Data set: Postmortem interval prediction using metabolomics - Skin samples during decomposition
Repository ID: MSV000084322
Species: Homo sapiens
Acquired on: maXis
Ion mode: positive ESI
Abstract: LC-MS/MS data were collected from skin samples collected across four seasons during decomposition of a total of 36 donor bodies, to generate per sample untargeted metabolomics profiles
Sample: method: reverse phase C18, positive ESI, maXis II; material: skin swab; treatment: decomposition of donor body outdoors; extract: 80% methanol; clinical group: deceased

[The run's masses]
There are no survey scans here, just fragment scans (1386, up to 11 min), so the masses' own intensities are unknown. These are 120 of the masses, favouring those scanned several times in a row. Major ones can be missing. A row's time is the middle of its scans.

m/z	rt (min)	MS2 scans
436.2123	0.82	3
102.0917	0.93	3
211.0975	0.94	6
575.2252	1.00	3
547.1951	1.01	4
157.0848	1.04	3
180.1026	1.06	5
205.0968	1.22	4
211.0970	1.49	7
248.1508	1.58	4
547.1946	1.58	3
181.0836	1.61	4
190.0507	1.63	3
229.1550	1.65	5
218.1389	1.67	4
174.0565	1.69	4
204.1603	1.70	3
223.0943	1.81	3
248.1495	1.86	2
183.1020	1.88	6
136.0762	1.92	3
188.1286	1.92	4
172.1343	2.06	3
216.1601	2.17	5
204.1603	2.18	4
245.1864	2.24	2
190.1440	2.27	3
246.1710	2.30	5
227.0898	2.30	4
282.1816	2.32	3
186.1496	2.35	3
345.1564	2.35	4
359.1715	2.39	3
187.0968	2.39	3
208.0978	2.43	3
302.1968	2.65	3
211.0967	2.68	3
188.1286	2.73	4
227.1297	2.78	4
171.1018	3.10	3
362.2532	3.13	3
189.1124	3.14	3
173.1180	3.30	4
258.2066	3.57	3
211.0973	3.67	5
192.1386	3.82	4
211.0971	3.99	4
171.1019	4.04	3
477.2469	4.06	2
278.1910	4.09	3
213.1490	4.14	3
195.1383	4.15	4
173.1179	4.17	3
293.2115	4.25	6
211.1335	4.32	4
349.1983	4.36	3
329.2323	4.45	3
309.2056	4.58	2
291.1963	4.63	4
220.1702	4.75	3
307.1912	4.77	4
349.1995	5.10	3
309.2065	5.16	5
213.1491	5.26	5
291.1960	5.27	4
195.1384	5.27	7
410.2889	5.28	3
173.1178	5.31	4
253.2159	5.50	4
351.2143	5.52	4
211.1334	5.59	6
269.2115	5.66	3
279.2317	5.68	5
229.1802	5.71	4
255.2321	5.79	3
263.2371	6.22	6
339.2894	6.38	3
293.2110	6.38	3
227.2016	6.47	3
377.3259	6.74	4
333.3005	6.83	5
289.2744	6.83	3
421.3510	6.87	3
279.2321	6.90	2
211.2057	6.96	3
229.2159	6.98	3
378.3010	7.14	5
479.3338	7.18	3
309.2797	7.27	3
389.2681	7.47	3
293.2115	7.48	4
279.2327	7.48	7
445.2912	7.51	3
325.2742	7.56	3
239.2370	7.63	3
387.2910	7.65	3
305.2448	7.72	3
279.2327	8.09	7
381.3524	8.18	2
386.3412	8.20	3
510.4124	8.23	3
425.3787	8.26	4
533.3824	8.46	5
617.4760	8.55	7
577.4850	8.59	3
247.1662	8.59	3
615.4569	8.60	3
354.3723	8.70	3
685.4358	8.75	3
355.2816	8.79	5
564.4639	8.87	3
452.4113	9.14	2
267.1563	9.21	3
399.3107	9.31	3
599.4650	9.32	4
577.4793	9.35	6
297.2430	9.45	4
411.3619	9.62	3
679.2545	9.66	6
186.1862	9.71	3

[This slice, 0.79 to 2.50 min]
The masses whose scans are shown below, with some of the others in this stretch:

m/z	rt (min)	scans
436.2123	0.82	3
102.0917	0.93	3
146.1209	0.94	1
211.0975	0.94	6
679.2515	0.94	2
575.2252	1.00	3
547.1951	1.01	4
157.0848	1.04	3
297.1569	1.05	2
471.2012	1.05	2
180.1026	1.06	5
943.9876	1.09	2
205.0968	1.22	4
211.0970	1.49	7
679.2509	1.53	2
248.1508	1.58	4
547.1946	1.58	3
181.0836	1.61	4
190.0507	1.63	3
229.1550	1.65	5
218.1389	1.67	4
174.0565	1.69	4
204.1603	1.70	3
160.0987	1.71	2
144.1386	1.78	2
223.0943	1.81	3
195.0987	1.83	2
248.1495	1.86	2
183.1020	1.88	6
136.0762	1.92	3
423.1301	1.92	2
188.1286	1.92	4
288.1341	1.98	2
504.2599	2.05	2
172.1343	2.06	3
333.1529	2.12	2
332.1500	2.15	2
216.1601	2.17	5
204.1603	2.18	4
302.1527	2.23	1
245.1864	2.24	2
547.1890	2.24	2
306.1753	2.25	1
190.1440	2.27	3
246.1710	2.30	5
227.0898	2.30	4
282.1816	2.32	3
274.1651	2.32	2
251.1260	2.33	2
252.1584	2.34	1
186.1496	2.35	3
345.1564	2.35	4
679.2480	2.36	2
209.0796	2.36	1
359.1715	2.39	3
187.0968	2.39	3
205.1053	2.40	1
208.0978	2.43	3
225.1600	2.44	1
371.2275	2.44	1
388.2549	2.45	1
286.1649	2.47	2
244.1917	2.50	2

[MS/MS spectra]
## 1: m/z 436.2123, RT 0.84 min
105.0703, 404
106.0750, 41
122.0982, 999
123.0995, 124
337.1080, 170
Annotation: By mass alone: 122.0982 C8H12N+, 105.0703 C8H9+.

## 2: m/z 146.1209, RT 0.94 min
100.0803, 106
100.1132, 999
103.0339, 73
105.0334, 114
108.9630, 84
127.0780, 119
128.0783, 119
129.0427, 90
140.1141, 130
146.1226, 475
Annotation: Neutral losses: C2H6O to 100.0803.

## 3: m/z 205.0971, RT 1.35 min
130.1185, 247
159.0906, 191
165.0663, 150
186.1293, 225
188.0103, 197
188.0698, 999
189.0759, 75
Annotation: Ion C11H13N2O2+, likely [M+H]+ of C11H12N2O2; structure open.
Peak assignments: 188.0698 C11H10NO2+; 165.0663 C8H9N2O2+; 159.0906 C10H11N2+
Chance of each structure for C11H12N2O2 [M+H]+: 0.29 Tryptophan, NC(Cc1c[nH]c2ccccc12)C(=O)O; 0.71 something else

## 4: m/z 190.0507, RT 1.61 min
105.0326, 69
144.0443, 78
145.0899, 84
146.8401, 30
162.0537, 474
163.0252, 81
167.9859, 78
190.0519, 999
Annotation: Ion C10H8NO3+, likely [M+H]+ of C10H7NO3; structure open.
Peak assignments: 190.0519 precursor; 162.0537 C9H8NO2+; 144.0443 C9H6NO+; 105.0326 C7H5O+
Chance of each structure for C10H7NO3 [M+H]+: 0.15 Kynurenic acid, O=C(O)c1cc(=O)c2ccccc2[nH]1; 0.05 8-hydroxy-2-quinolinecarboxylic acid, O=C(O)c1ccc2cccc(O)c2n1; 0.80 something else

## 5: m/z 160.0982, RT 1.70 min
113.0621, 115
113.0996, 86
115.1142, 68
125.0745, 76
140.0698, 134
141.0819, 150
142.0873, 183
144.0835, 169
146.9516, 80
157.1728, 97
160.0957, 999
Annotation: Best ion formula, uncertain: C7H14NO3+. A better scan would help confirm this.

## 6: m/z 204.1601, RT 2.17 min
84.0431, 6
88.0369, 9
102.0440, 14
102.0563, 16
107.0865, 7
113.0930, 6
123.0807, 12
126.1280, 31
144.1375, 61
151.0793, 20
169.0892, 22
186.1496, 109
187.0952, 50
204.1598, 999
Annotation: Ion C10H22NO3+, likely [M+H]+ of C10H21NO3; structure open.
Peak assignments: 204.1598 precursor; 186.1496 C10H20NO2+; 144.1375 C8H18NO+; 126.1280 C8H16N+; 123.0807 C8H11O+; 107.0865 C8H11+; 102.0563 C4H8NO2+; 84.0431 C4H6NO+

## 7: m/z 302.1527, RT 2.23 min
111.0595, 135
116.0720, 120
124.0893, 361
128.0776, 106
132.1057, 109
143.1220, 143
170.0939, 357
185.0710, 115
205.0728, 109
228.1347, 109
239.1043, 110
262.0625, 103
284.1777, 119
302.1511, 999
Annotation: Best ion formula, uncertain: C16H20N3O3+. A better scan would help confirm this.

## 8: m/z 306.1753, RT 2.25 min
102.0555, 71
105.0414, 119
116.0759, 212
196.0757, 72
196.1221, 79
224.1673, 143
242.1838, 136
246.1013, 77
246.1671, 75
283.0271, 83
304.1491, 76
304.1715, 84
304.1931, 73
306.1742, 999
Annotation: By mass alone: 102.0555 C4H8NO2+.

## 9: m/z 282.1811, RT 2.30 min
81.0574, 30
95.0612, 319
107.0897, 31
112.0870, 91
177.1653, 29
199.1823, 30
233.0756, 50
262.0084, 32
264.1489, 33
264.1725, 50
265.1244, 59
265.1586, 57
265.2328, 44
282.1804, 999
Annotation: Ion C14H24N3O3+, likely [M+H]+ of C14H23N3O3; structure open.
Peak assignments: 282.1804 precursor; 264.1725 C14H22N3O2+; 199.1823 C11H23N2O+; 177.1653 C13H21+; 112.0870 C5H10N3+; 95.0612 C5H7N2+
Chance of each structure for C14H23N3O3 [M+H]+: 0.16 O=C(O)CCCCCCCC(=O)NCCc1cnc[nH]1 (in silico); 0.03 CC(CC(=O)NCCc1cnc[nH]1)CC(C)(C)C(=O)O (in silico); 0.81 something else

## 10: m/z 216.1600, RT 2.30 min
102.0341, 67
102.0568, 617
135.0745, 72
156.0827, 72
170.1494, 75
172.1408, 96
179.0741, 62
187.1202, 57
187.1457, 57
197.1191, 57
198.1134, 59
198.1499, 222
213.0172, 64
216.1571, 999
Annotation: Best ion formula, uncertain: C11H22NO3+.
Peak assignments: 216.1571 precursor; 198.1499 C11H20NO2+; 102.0568 C4H8NO2+

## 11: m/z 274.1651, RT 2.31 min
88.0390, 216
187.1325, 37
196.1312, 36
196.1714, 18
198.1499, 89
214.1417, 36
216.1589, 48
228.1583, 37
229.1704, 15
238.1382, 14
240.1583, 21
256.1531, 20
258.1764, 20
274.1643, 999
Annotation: Best ion formula, uncertain: C13H24NO5+. A better scan would help confirm this.
Peak assignments: 274.1643 precursor; 256.1531 C13H22NO4+; 228.1583 C12H22NO3+; 216.1589 C11H22NO3+; 214.1417 C11H20NO3+; 198.1499 C11H20NO2+; 196.1714 C12H22NO+; 196.1312 C11H18NO2+; 187.1325 C10H19O3+; 88.0390 C3H6NO2+

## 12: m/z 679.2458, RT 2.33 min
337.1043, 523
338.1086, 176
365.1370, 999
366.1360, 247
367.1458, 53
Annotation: Best ion formula, uncertain: C35H35N8O5S+. A better scan would help confirm this.
Chance of each structure for C35H34N8O5S [M+H]+: 0.24 [C-]#[N+]C(=Cc1cc2c(s1)-c1ccc(N(C)CCOC(=O)NCc3ccc(COc4nc(N)nc5nc[nH]c45)cc3)cc1C2(C)C)C(=O)OC; 0.07 COC(=O)C(C#N)=Cc1cc2c(s1)-c1ccc(N(C)CCOC(=O)NCc3ccc(COc4nc(N)nc5nc[nH]c45)cc3)cc1C2(C)C; 0.69 something else

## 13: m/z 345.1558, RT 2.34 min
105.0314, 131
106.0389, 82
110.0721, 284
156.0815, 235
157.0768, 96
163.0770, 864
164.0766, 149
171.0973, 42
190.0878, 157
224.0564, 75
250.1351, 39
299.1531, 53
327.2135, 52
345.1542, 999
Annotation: By mass alone: 156.0815 C11H10N+. Tentative formulas, best first: C17H21N4O4+ 0.20.

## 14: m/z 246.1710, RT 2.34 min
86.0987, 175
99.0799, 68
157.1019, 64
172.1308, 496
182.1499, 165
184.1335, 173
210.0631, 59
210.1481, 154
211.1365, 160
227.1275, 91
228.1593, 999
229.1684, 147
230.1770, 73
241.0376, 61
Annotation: Best ion formula, uncertain: C12H24NO4+.
Peak assignments: 228.1593 C12H22NO3+; 210.1481 C12H20NO2+; 184.1335 C10H18NO2+; 157.1019 C12H13+; 99.0799 C6H11O+

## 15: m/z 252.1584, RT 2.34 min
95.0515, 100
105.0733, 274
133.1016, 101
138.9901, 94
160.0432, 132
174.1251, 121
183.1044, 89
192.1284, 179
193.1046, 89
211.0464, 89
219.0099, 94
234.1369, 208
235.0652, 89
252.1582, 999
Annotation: Best ion formula, uncertain: C14H22NO3+. A better scan would help confirm this.

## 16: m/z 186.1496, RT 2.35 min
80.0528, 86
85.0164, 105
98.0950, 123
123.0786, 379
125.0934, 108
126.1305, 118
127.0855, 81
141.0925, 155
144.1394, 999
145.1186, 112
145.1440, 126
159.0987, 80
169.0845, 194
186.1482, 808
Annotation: Ion formula C10H20NO2+; adduct and structure open. A better scan would help confirm this.
Peak assignments: 186.1482 precursor; 144.1394 C8H18NO+; 141.0925 C8H13O2+; 98.0950 C6H12N+
Chance of each structure for C10H19NO2 [M+H]+: 0.14 N-(7-oxooctyl)acetamide, CC(=O)CCCCCCNC(C)=O; 0.06 N-(8-oxooctyl)acetamide, CC(=O)NCCCCCCCC=O; 0.04 N-acetyl-N-hexylacetamide, CCCCCCN(C(C)=O)C(C)=O; 0.04 N-acetyloctanamide, CCCCCCCC(=O)NC(C)=O; 0.72 something else

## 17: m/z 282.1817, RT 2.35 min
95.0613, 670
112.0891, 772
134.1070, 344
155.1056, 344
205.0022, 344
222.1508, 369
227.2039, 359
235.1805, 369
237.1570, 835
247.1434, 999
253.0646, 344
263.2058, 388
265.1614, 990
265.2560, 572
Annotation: Neutral losses: H2O + NH3 to 247.1434. By mass alone: 95.0613 C5H7N2+.

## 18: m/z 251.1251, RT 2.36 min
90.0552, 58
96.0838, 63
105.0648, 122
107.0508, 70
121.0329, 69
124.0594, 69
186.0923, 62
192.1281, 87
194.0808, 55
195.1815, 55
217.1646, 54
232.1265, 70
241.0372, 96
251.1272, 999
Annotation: Best ion formula, uncertain: C12H20NaO4+. Another ion of the same compound would help confirm this.

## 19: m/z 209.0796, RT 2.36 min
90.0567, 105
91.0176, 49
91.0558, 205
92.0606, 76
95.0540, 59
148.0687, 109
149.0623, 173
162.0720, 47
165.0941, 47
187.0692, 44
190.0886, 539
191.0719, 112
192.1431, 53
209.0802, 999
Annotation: Best ion formula, uncertain: C11H13O4+. A better scan would help confirm this.

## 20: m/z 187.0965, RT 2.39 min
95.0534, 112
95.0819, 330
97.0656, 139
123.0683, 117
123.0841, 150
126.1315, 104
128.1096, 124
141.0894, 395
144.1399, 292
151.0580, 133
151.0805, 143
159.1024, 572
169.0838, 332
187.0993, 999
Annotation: Neutral losses: CO to 159.1024.

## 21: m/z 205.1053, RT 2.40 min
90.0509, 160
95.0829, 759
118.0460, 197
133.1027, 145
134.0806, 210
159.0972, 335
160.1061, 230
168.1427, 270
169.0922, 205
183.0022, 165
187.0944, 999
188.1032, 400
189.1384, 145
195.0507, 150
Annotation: Best ion formula, uncertain: C9H17O5+. Another ion of the same compound would help confirm this.

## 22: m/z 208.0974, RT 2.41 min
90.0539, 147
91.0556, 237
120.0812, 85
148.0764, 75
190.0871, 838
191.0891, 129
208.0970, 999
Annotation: Likely phenylacetyl-beta-alanine, O=C(O)CCNC(=O)Cc1ccccc1 (C11H13NO3, [M+H]+).
Peak assignments: 208.0970 precursor; 190.0871 C11H12NO2+; 148.0764 C9H10NO+ from *CNC(=O)Cc1ccccc1; 120.0812 C8H10N+; 91.0556 C7H7+ benzyl/tropylium; 90.0539 C3H8NO2+
Chance of each structure for C11H13NO3 [M+H]+: 0.76 phenylacetyl-beta-alanine, O=C(O)CCNC(=O)Cc1ccccc1; 0.24 something else

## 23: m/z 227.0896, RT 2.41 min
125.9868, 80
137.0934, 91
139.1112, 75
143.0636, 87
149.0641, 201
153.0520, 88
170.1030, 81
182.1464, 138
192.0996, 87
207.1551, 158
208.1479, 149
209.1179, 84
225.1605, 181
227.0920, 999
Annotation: Best ion formula, uncertain: C11H15O5+. A better scan would help confirm this.

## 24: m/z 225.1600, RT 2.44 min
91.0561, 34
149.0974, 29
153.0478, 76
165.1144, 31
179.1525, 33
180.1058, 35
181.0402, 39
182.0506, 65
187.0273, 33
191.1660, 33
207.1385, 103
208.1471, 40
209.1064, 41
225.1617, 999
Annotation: Best ion formula, uncertain: C12H21N2O2+. A better scan would help confirm this.

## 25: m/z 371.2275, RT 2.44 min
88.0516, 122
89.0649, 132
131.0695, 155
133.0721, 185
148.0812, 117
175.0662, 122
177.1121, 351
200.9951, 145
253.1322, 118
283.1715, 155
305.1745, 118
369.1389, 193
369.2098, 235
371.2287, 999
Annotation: Best ion formula, uncertain: C16H35O9+. A better scan would help confirm this.

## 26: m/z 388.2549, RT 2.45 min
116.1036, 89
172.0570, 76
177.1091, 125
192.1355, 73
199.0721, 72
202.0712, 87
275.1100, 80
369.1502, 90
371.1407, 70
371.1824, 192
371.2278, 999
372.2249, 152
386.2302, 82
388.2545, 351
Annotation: Likely Octaethylene glycol, OCCOCCOCCOCCOCCOCCOCCOCCO (C16H34O9, [M+NH4]+). A better scan would help confirm this.
Peak assignments: 388.2545 precursor; 372.2249 C15H34NO9+; 371.2278 C16H35O9+; 202.0712 C8H12NO5+
Chance of each structure for C16H34O9 [M+NH4]+: 0.80 Octaethylene glycol, OCCOCCOCCOCCOCCOCCOCCOCCO; 0.20 something else

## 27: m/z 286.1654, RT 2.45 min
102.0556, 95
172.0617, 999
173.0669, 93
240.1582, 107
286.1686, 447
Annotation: Ion C14H24NO5+, likely [M+H]+ of C14H23NO5; structure open.
Peak assignments: 240.1582 C13H22NO3+; 172.0617 C7H10NO4+; 102.0556 C4H8NO2+

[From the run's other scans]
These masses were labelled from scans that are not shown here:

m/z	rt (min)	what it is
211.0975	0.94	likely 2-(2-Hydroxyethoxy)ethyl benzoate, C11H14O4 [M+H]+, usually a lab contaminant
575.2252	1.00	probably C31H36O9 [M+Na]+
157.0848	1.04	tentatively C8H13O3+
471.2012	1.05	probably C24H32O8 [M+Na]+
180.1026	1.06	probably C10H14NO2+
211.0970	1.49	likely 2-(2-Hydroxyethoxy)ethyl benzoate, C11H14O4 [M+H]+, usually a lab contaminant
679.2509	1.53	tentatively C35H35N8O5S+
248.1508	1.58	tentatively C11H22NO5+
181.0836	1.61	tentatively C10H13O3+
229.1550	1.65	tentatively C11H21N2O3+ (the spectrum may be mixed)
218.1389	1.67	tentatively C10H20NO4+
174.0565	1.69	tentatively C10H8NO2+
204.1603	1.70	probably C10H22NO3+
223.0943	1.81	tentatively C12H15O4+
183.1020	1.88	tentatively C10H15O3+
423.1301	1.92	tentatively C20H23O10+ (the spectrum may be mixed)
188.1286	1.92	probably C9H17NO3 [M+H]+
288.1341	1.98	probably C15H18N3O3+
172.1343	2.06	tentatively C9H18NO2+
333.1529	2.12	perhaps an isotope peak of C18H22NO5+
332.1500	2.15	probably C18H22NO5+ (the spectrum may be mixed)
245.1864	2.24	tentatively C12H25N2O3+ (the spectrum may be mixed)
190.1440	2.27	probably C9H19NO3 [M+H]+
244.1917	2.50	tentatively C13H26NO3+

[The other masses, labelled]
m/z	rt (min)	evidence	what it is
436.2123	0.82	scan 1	no label
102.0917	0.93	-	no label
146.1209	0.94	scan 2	no label
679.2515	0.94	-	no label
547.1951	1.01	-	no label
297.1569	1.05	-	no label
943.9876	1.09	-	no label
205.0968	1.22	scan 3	probably C11H12N2O2 [M+H]+
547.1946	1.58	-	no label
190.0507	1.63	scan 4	probably C10H7NO3 [M+H]+
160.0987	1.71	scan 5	tentatively C7H14NO3+
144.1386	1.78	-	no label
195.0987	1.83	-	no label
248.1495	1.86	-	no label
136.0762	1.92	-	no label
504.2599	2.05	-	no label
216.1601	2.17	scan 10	tentatively C11H22NO3+
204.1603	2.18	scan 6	probably C10H21NO3 [M+H]+
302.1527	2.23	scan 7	tentatively C16H20N3O3+
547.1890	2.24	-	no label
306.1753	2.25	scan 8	no label
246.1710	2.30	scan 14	tentatively C12H24NO4+
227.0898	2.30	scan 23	tentatively C11H15O5+
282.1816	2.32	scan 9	probably C14H23N3O3 [M+H]+
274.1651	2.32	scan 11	tentatively C13H24NO5+
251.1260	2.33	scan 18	tentatively C12H20NaO4+
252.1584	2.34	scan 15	tentatively C14H22NO3+
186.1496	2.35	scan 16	probably C10H20NO2+
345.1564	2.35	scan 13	no label
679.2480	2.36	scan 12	tentatively C35H35N8O5S+
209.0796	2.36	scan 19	tentatively C11H13O4+
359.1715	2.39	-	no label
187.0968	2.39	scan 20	no label
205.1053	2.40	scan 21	tentatively C9H17O5+
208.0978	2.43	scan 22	likely phenylacetyl-beta-alanine, C11H13NO3 [M+H]+
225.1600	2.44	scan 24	tentatively C12H21N2O2+
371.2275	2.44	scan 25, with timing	probably [M+H]+ of the molecule that gives 388.2549 (likely Octaethylene glycol), usually a lab contaminant
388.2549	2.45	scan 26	likely Octaethylene glycol, C16H34O9 [M+NH4]+, usually a lab contaminant
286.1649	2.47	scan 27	probably C14H23NO5 [M+H]+

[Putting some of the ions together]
- At 2.45 min, 2 masses probably come from one molecule, likely Octaethylene glycol (C16H34O9), usually a lab contaminant: 388.2549 [M+NH4]+ and 371.2275 [M+H]+.